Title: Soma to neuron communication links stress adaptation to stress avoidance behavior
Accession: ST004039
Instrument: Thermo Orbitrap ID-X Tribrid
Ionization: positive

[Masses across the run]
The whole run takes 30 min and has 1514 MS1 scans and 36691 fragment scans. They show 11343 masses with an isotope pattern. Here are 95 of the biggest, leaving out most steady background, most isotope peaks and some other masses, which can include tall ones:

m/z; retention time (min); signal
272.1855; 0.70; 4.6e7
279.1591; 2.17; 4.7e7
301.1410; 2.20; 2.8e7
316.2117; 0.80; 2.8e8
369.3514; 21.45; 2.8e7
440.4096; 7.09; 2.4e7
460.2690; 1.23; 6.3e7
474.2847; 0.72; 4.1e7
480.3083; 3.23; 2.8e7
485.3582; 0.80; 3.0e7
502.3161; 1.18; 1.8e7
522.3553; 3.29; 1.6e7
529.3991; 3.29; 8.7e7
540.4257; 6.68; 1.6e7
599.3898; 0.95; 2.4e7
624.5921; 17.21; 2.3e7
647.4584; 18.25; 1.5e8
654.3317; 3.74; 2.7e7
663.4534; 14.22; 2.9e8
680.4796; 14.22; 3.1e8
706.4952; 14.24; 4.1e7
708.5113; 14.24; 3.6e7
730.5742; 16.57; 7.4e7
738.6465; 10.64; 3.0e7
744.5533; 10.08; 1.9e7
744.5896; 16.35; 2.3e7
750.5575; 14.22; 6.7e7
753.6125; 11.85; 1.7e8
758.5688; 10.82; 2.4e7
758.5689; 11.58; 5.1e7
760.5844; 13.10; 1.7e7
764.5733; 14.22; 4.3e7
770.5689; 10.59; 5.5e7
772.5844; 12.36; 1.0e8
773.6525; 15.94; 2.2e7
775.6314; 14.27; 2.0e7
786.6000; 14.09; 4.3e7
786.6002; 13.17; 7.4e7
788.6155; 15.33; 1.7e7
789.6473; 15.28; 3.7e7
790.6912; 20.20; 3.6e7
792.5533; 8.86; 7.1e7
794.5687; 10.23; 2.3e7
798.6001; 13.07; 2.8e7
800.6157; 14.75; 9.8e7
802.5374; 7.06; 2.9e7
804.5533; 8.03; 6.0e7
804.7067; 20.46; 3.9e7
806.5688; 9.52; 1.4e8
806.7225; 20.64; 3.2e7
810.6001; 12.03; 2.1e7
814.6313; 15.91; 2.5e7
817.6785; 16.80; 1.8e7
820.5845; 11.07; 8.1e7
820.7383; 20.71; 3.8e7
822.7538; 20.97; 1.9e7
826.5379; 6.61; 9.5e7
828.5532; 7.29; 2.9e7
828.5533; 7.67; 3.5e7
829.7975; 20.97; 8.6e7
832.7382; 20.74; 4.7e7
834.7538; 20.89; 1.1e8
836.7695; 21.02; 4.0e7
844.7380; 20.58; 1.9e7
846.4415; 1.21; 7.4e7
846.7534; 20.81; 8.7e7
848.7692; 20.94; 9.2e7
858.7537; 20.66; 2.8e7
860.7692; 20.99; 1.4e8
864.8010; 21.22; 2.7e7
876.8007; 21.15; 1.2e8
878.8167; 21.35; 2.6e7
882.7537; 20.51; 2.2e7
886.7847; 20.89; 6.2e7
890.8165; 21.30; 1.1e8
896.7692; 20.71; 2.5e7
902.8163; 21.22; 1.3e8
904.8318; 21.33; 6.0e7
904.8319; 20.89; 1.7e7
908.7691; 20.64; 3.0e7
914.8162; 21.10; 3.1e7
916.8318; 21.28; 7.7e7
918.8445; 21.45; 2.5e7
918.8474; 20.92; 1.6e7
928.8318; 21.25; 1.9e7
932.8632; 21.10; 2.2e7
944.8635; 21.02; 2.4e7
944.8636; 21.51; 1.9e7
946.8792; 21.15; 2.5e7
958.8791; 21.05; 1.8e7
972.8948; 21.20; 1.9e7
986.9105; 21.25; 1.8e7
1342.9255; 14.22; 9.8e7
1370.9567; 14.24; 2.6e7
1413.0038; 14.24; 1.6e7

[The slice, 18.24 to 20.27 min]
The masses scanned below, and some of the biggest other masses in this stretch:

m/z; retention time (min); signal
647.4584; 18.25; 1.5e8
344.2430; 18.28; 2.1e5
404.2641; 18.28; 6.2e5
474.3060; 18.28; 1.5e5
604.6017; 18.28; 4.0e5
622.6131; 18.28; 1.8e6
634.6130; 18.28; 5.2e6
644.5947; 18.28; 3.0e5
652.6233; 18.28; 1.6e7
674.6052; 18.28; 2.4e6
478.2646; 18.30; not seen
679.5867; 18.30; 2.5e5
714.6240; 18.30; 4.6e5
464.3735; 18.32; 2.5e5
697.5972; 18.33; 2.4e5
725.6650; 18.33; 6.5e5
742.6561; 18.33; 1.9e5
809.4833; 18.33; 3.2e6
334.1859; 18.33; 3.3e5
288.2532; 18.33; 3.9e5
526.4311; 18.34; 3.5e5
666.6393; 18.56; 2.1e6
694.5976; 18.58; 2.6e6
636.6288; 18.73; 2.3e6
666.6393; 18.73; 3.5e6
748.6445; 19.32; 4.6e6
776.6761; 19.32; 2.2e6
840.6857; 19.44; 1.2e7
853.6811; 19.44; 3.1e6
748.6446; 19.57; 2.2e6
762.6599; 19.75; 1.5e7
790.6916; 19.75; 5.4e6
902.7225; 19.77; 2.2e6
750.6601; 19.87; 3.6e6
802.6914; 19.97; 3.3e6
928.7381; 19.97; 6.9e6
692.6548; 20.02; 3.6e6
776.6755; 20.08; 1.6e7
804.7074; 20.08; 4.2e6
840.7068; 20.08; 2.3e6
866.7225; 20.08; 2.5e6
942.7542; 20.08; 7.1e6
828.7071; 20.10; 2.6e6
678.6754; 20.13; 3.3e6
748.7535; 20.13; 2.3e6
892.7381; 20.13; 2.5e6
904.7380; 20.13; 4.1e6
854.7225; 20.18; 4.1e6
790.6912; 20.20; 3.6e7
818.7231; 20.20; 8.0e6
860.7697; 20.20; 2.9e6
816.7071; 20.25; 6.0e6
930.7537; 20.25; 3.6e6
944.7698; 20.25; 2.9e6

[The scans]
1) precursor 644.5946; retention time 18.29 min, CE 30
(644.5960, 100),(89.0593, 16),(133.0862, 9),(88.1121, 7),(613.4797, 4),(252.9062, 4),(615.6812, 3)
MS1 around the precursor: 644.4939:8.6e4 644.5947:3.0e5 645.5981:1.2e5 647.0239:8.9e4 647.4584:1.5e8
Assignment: Tentatively the lipid Cer 40:1;O2 (C40H79NO3, [M+Na]+). Confidence 0.68.
Assigned peaks: 644.5960 precursor; 88.1121 C5H14N+

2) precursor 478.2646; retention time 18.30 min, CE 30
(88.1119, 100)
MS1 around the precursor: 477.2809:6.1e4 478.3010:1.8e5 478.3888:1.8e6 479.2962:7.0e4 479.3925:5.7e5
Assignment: Fragments with one fitting formula: 88.1119 C5H14N+. Tentative formulas, best first: C22H40NO10+ 0.72.

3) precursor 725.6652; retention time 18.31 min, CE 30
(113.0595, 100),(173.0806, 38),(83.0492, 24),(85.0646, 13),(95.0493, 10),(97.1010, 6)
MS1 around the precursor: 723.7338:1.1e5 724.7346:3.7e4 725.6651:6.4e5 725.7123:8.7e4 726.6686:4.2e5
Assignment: Ion C45H89O6+; neutral C45H88O6, RDBE 2; structure open.
Assigned peaks: 173.0806 C8H13O4+; 113.0595 C6H9O2+; 97.1010 C7H13+; 95.0493 C6H7O+; 85.0646 C5H9O+; 83.0492 C5H7O+

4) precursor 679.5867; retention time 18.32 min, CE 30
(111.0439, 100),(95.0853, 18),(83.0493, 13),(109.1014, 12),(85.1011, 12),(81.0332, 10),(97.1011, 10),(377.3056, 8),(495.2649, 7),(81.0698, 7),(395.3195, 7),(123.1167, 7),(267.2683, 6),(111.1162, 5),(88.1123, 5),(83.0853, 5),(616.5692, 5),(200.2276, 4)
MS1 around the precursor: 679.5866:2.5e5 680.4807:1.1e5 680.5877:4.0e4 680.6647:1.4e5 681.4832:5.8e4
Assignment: Best ion formula, uncertain: C42H79O6+. Confidence 0.88.
Ranked candidates: CCCCCCCCCCCCCCCCCC(=O)OC1COC2C(OC(=O)CCCCCCCCCCCCCCCCC)COC12 as [M+H]+ (0.18); CCCCCCCCCCCCCCCCCC(=O)OCC1OCC(O)C(OC(=O)CCCCCCCCCCCCCCCCC)C1O as [M+H-H2O]+ (0.07); CCCCCCCCCCCCCCCCCC(=O)OC(CO)C1OCC(O)C1OC(=O)CCCCCCCCCCCCCCCCC as [M+H-H2O]+ (0.05); CC(C)CCCCCCCCCCCCCCC(=O)OC(CO)C1OCC(O)C1OC(=O)CCCCCCCCCCCCCCC(C)C as [M+H-H2O]+ (0.04); something else (0.66)
Assigned peaks: 267.2683 C18H35O+; 123.1167 C9H15+; 111.1162 C8H15+; 111.0439 C6H7O2+; 109.1014 C8H13+; 97.1011 C7H13+; 95.0853 C7H11+; 85.1011 C6H13+; 83.0853 C6H11+; 83.0493 C5H7O+; 81.0698 C6H9+; 81.0332 C5H5O+

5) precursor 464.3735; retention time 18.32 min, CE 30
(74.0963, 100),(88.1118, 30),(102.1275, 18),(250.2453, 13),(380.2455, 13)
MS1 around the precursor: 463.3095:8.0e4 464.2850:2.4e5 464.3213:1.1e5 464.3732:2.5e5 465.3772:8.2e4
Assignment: Best ion formula, uncertain: C28H50NO4+. Confidence 0.66. The spectrum may be mixed.
Assigned peaks: 102.1275 C6H16N+; 88.1118 C5H14N+; 74.0963 C4H12N+

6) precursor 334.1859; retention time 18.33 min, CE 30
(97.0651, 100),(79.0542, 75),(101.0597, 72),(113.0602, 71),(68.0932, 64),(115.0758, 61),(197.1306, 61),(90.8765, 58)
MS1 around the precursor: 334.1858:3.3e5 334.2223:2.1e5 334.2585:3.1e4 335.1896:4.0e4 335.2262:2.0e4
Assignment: Composition C15H28NO7+; not identified further. A better scan would help confirm this. Confidence 0.94.
Assigned peaks: 115.0758 C6H11O2+; 113.0602 C6H9O2+; 101.0597 C5H9O2+; 97.0651 C6H9O+; 79.0542 C6H7+

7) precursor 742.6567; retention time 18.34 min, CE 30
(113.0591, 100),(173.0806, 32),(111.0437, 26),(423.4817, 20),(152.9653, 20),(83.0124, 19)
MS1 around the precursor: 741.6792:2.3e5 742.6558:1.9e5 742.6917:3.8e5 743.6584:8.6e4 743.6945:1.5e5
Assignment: Fragments with one fitting formula: 173.0806 C8H13O4+, 113.0591 C6H9O2+, 111.0437 C6H7O2+, 83.0124 C4H3O2+. Tentative formulas, best first: C44H88NO7+ 0.43. The spectrum may be mixed.

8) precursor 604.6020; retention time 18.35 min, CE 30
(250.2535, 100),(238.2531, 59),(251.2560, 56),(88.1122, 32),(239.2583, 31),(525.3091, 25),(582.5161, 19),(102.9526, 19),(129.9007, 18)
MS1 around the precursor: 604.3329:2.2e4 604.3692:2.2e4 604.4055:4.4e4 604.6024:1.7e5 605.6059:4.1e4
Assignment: Best ion formula, uncertain: C40H78NO2+.

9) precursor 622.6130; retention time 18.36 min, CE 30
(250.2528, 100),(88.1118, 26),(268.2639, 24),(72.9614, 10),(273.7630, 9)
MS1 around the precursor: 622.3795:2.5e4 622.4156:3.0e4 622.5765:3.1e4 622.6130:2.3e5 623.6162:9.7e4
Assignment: Appears at about the same time as scan 1, and together they fit one molecule, C40H79NO3, as [M+Na]+ there and [M+H]+ here. So this ion is probably C40H80NO3+.
Assigned peaks: 268.2639 C17H34NO+; 250.2528 C17H32N+; 88.1118 C5H14N+

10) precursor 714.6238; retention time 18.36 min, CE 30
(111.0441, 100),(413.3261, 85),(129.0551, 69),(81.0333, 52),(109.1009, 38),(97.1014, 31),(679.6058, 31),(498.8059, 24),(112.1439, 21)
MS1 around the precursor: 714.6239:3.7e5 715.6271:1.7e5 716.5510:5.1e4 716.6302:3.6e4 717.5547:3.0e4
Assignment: Ion C42H84NO7+, likely [M+NH4]+ of C42H80O7; structure open. Confidence 0.95.
Ranked candidates for C42H80O7 [M+NH4]+: CCCCCCCCCCCCCCCCCC(=O)OC(CO)C1OCC(O)C1OC(=O)CCCCCCCCCCCCCCCCC (0.14); CC(C)CCCCCCCCCCCCCCC(=O)OCC(OC(=O)CCCCCCCCCCCCCCC(C)C)C1OCC(O)C1O (0.08); CCCCCCCCCCCCCCCCCC(=O)OCC(OC(=O)CCCCCCCCCCCCCCCCC)C1OCC(O)C1O (0.08); CCCCCCCCCCCCCCCCCC(=O)OCC1OCC(O)C(OC(=O)CCCCCCCCCCCCCCCCC)C1O (0.06); CCCCCCCCCCCCCCCCCC(=O)OC1CC(CO)OC1(CO)OC(=O)CCCCCCCCCCCCCCCCC (0.05); something else (0.59)
Assigned peaks: 413.3261 C24H45O5+; 129.0551 C6H9O3+; 111.0441 C6H7O2+; 109.1009 C8H13+; 97.1014 C7H13+; 81.0333 C5H5O+

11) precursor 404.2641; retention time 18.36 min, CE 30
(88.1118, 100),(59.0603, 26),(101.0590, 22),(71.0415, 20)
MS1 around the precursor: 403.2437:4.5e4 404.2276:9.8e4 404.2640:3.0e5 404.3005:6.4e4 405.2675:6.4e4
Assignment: Best ion formula, uncertain: C20H38NO7+. A better scan would help confirm this. Confidence 0.84.
Assigned peaks: 101.0590 C5H9O2+; 88.1118 C5H14N+

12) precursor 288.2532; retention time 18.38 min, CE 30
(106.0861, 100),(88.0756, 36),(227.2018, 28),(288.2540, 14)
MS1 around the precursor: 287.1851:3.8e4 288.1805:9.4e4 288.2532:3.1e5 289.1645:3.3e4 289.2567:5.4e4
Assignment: [M+H]+ of C16H33NO3: Lauryl diethanolamide, CCCCCCCCCCCC(=O)N(CCO)CCO, or an isomer much like it. Confidence 0.99.
Ranked candidates for C16H33NO3 [M+H]+: Lauryl diethanolamide, CCCCCCCCCCCC(=O)N(CCO)CCO (0.16); something else (0.84)
Assigned peaks: 288.2540 precursor; 106.0861 C4H12NO2+; 88.0756 C4H10NO+

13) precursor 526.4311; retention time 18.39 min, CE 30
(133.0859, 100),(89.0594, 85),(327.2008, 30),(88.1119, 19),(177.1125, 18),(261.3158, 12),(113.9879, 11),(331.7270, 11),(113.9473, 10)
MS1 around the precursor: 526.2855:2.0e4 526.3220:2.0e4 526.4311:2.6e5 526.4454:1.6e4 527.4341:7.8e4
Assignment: Ion C27H60NO8+, likely [M+NH4]+ of C27H56O8; structure open. Confidence 0.96.
Ranked candidates for C27H56O8 [M+NH4]+: CCCCCCCCCCCCCOCCOCCOCCOCCOCCOCCOCCO (0.19); CCCCCCCCCCCC(C)OCCOCCOCCOCCOCCOCCOCCO (in silico) (0.10); something else (0.71)
Assigned peaks: 327.2008 C14H31O8+

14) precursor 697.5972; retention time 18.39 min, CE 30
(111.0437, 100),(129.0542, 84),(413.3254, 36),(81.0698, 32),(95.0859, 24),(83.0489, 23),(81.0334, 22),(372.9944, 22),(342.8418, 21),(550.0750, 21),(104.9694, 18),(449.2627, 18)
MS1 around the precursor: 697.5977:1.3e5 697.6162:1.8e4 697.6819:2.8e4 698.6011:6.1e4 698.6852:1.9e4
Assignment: Ion C42H81O7+, likely [M+H]+ of C42H80O7; structure open. Confidence 0.91.
Ranked candidates for C42H80O7 [M+H]+: CCCCCCCCCCCCCCCCCC(=O)OC(CO)C1OCC(O)C1OC(=O)CCCCCCCCCCCCCCCCC (0.11); CC(C)CCCCCCCCCCCCCCC(=O)OCC(OC(=O)CCCCCCCCCCCCCCC(C)C)C1OCC(O)C1O (0.10); CCCCCCCCCCCCCCCCCC(=O)OCC(OC(=O)CCCCCCCCCCCCCCCCC)C1OCC(O)C1O (0.09); CCCCCCCCCCCCCCCCCC(=O)OCC1OCC(O)C(OC(=O)CCCCCCCCCCCCCCCCC)C1O (0.05); something else (0.65)
Assigned peaks: 413.3254 C24H45O5+; 129.0542 C6H9O3+; 111.0437 C6H7O2+; 95.0859 C7H11+; 83.0489 C5H7O+; 81.0698 C6H9+; 81.0334 C5H5O+

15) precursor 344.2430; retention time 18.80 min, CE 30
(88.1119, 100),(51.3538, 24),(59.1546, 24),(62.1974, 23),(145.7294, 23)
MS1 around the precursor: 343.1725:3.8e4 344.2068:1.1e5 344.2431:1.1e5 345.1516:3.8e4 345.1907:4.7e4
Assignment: Best ion formula, uncertain: C18H34NO5+. A better scan would help confirm this. Confidence 0.90. The spectrum may be mixed.
Assigned peaks: 88.1119 C5H14N+

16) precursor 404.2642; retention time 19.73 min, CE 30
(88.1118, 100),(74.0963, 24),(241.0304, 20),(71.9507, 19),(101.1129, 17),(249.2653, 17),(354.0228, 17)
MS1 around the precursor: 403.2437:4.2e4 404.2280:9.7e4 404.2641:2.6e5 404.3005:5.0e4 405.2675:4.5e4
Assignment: Best ion formula, uncertain: C20H38NO7+. A better scan would help confirm this. Confidence 0.83.
Assigned peaks: 88.1118 C5H14N+; 74.0963 C4H12N+

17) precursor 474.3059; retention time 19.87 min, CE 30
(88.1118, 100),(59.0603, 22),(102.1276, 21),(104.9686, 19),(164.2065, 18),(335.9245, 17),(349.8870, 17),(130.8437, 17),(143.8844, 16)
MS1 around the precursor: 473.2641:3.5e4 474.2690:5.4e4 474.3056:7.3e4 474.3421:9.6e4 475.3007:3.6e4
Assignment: Fragments with one fitting formula: 102.1276 C6H16N+, 88.1118 C5H14N+, 59.0603 C2H7N2+. Tentative formulas, best first: C24H44NO8+ 0.17. The spectrum may be mixed.

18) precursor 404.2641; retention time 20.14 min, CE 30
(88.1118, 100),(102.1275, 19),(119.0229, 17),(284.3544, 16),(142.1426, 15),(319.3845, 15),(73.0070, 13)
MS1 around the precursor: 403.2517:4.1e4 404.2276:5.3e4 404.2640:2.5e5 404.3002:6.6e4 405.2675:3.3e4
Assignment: Best ion formula, uncertain: C20H38NO7+. A better scan would help confirm this. Confidence 0.86.
Assigned peaks: 102.1275 C6H16N+; 88.1118 C5H14N+

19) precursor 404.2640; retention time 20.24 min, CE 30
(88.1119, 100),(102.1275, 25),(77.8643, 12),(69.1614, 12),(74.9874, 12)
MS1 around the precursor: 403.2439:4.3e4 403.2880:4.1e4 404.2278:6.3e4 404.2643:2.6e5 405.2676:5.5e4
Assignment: Best ion formula, uncertain: C20H38NO7+. A better scan would help confirm this. Confidence 0.86.
Assigned peaks: 102.1275 C6H16N+; 88.1119 C5H14N+

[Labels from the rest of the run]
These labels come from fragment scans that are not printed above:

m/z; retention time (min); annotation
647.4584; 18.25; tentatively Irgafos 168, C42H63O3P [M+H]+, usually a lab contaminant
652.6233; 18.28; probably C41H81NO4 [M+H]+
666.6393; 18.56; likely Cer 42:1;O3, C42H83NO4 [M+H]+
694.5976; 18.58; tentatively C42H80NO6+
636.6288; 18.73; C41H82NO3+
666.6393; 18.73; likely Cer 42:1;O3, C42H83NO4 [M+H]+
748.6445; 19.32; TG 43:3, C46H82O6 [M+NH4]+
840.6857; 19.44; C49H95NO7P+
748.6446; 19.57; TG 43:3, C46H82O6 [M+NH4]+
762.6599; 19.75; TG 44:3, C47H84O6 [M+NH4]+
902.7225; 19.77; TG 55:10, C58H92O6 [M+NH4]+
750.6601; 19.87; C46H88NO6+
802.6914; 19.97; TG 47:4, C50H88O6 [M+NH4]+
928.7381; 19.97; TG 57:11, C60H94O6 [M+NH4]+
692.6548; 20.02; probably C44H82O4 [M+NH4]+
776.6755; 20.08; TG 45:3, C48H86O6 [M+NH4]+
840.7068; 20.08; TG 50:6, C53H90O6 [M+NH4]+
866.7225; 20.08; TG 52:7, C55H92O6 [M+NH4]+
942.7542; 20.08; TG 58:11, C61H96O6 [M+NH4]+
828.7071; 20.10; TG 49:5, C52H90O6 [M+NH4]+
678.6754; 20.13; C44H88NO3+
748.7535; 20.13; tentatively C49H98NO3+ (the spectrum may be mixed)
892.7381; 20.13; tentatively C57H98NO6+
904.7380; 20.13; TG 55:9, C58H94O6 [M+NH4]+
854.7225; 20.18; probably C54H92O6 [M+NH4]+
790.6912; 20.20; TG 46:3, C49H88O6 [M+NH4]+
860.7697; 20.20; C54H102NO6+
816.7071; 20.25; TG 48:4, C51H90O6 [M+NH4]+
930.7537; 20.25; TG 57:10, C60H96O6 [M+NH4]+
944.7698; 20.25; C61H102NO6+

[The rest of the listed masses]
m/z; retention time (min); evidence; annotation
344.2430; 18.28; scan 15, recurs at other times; tentatively C18H34NO5+ (the spectrum may be mixed) (perhaps background, or a peak's tail)
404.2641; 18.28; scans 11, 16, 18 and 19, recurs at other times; tentatively C20H38NO7+ (perhaps background, or a peak's tail)
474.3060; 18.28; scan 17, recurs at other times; unassigned (perhaps background, or a peak's tail)
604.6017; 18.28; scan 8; tentatively C40H78NO2+
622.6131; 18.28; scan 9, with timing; probably [M+H]+ of the molecule that gives 644.5947 (tentatively Cer 40:1;O2)
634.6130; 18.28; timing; probably [M+H-H2O]+ of the molecule that gives 652.6233 (C41H81NO4)
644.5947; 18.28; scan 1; tentatively Cer 40:1;O2, C40H79NO3 [M+Na]+
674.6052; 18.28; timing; probably [M+Na]+ of the molecule that gives 652.6233 (C41H81NO4)
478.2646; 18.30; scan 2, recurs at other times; unassigned (perhaps background, or a peak's tail)
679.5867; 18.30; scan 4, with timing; probably [M+H-H2O]+ of the molecule that gives 714.6240 (C42H80O7)
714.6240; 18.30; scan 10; probably C42H80O7 [M+NH4]+
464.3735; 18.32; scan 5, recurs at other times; tentatively C28H50NO4+ (the spectrum may be mixed) (perhaps background, or a peak's tail)
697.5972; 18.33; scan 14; probably C42H80O7 [M+H]+
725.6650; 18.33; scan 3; C45H89O6+
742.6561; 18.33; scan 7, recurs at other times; unassigned (perhaps background, or a peak's tail)
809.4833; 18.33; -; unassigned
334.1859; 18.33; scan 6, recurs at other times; probably C15H28NO7+ (perhaps background, or a peak's tail)
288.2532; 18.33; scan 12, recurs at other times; Lauryl diethanolamide or an isomer, C16H33NO3 [M+H]+, usually a lab contaminant (perhaps background, or a peak's tail)
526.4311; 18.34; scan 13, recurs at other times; probably C27H56O8 [M+NH4]+ (perhaps background, or a peak's tail)
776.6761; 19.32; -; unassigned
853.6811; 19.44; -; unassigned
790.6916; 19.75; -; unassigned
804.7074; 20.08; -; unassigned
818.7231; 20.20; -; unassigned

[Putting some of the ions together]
- At 18.28 min, 2 masses probably come from one molecule, tentatively Cer 40:1;O2 (C40H79NO3): 644.5947 [M+Na]+ and 622.6131 [M+H]+.
- At 18.28 min, 3 masses probably come from one molecule, C41H81NO4: 652.6233 [M+H]+, 674.6052 [M+Na]+ and 634.6130 [M+H-H2O]+.
- At 18.30 min, 2 masses probably come from one molecule, C42H80O7: 714.6240 [M+NH4]+ and 679.5867 [M+H-H2O]+.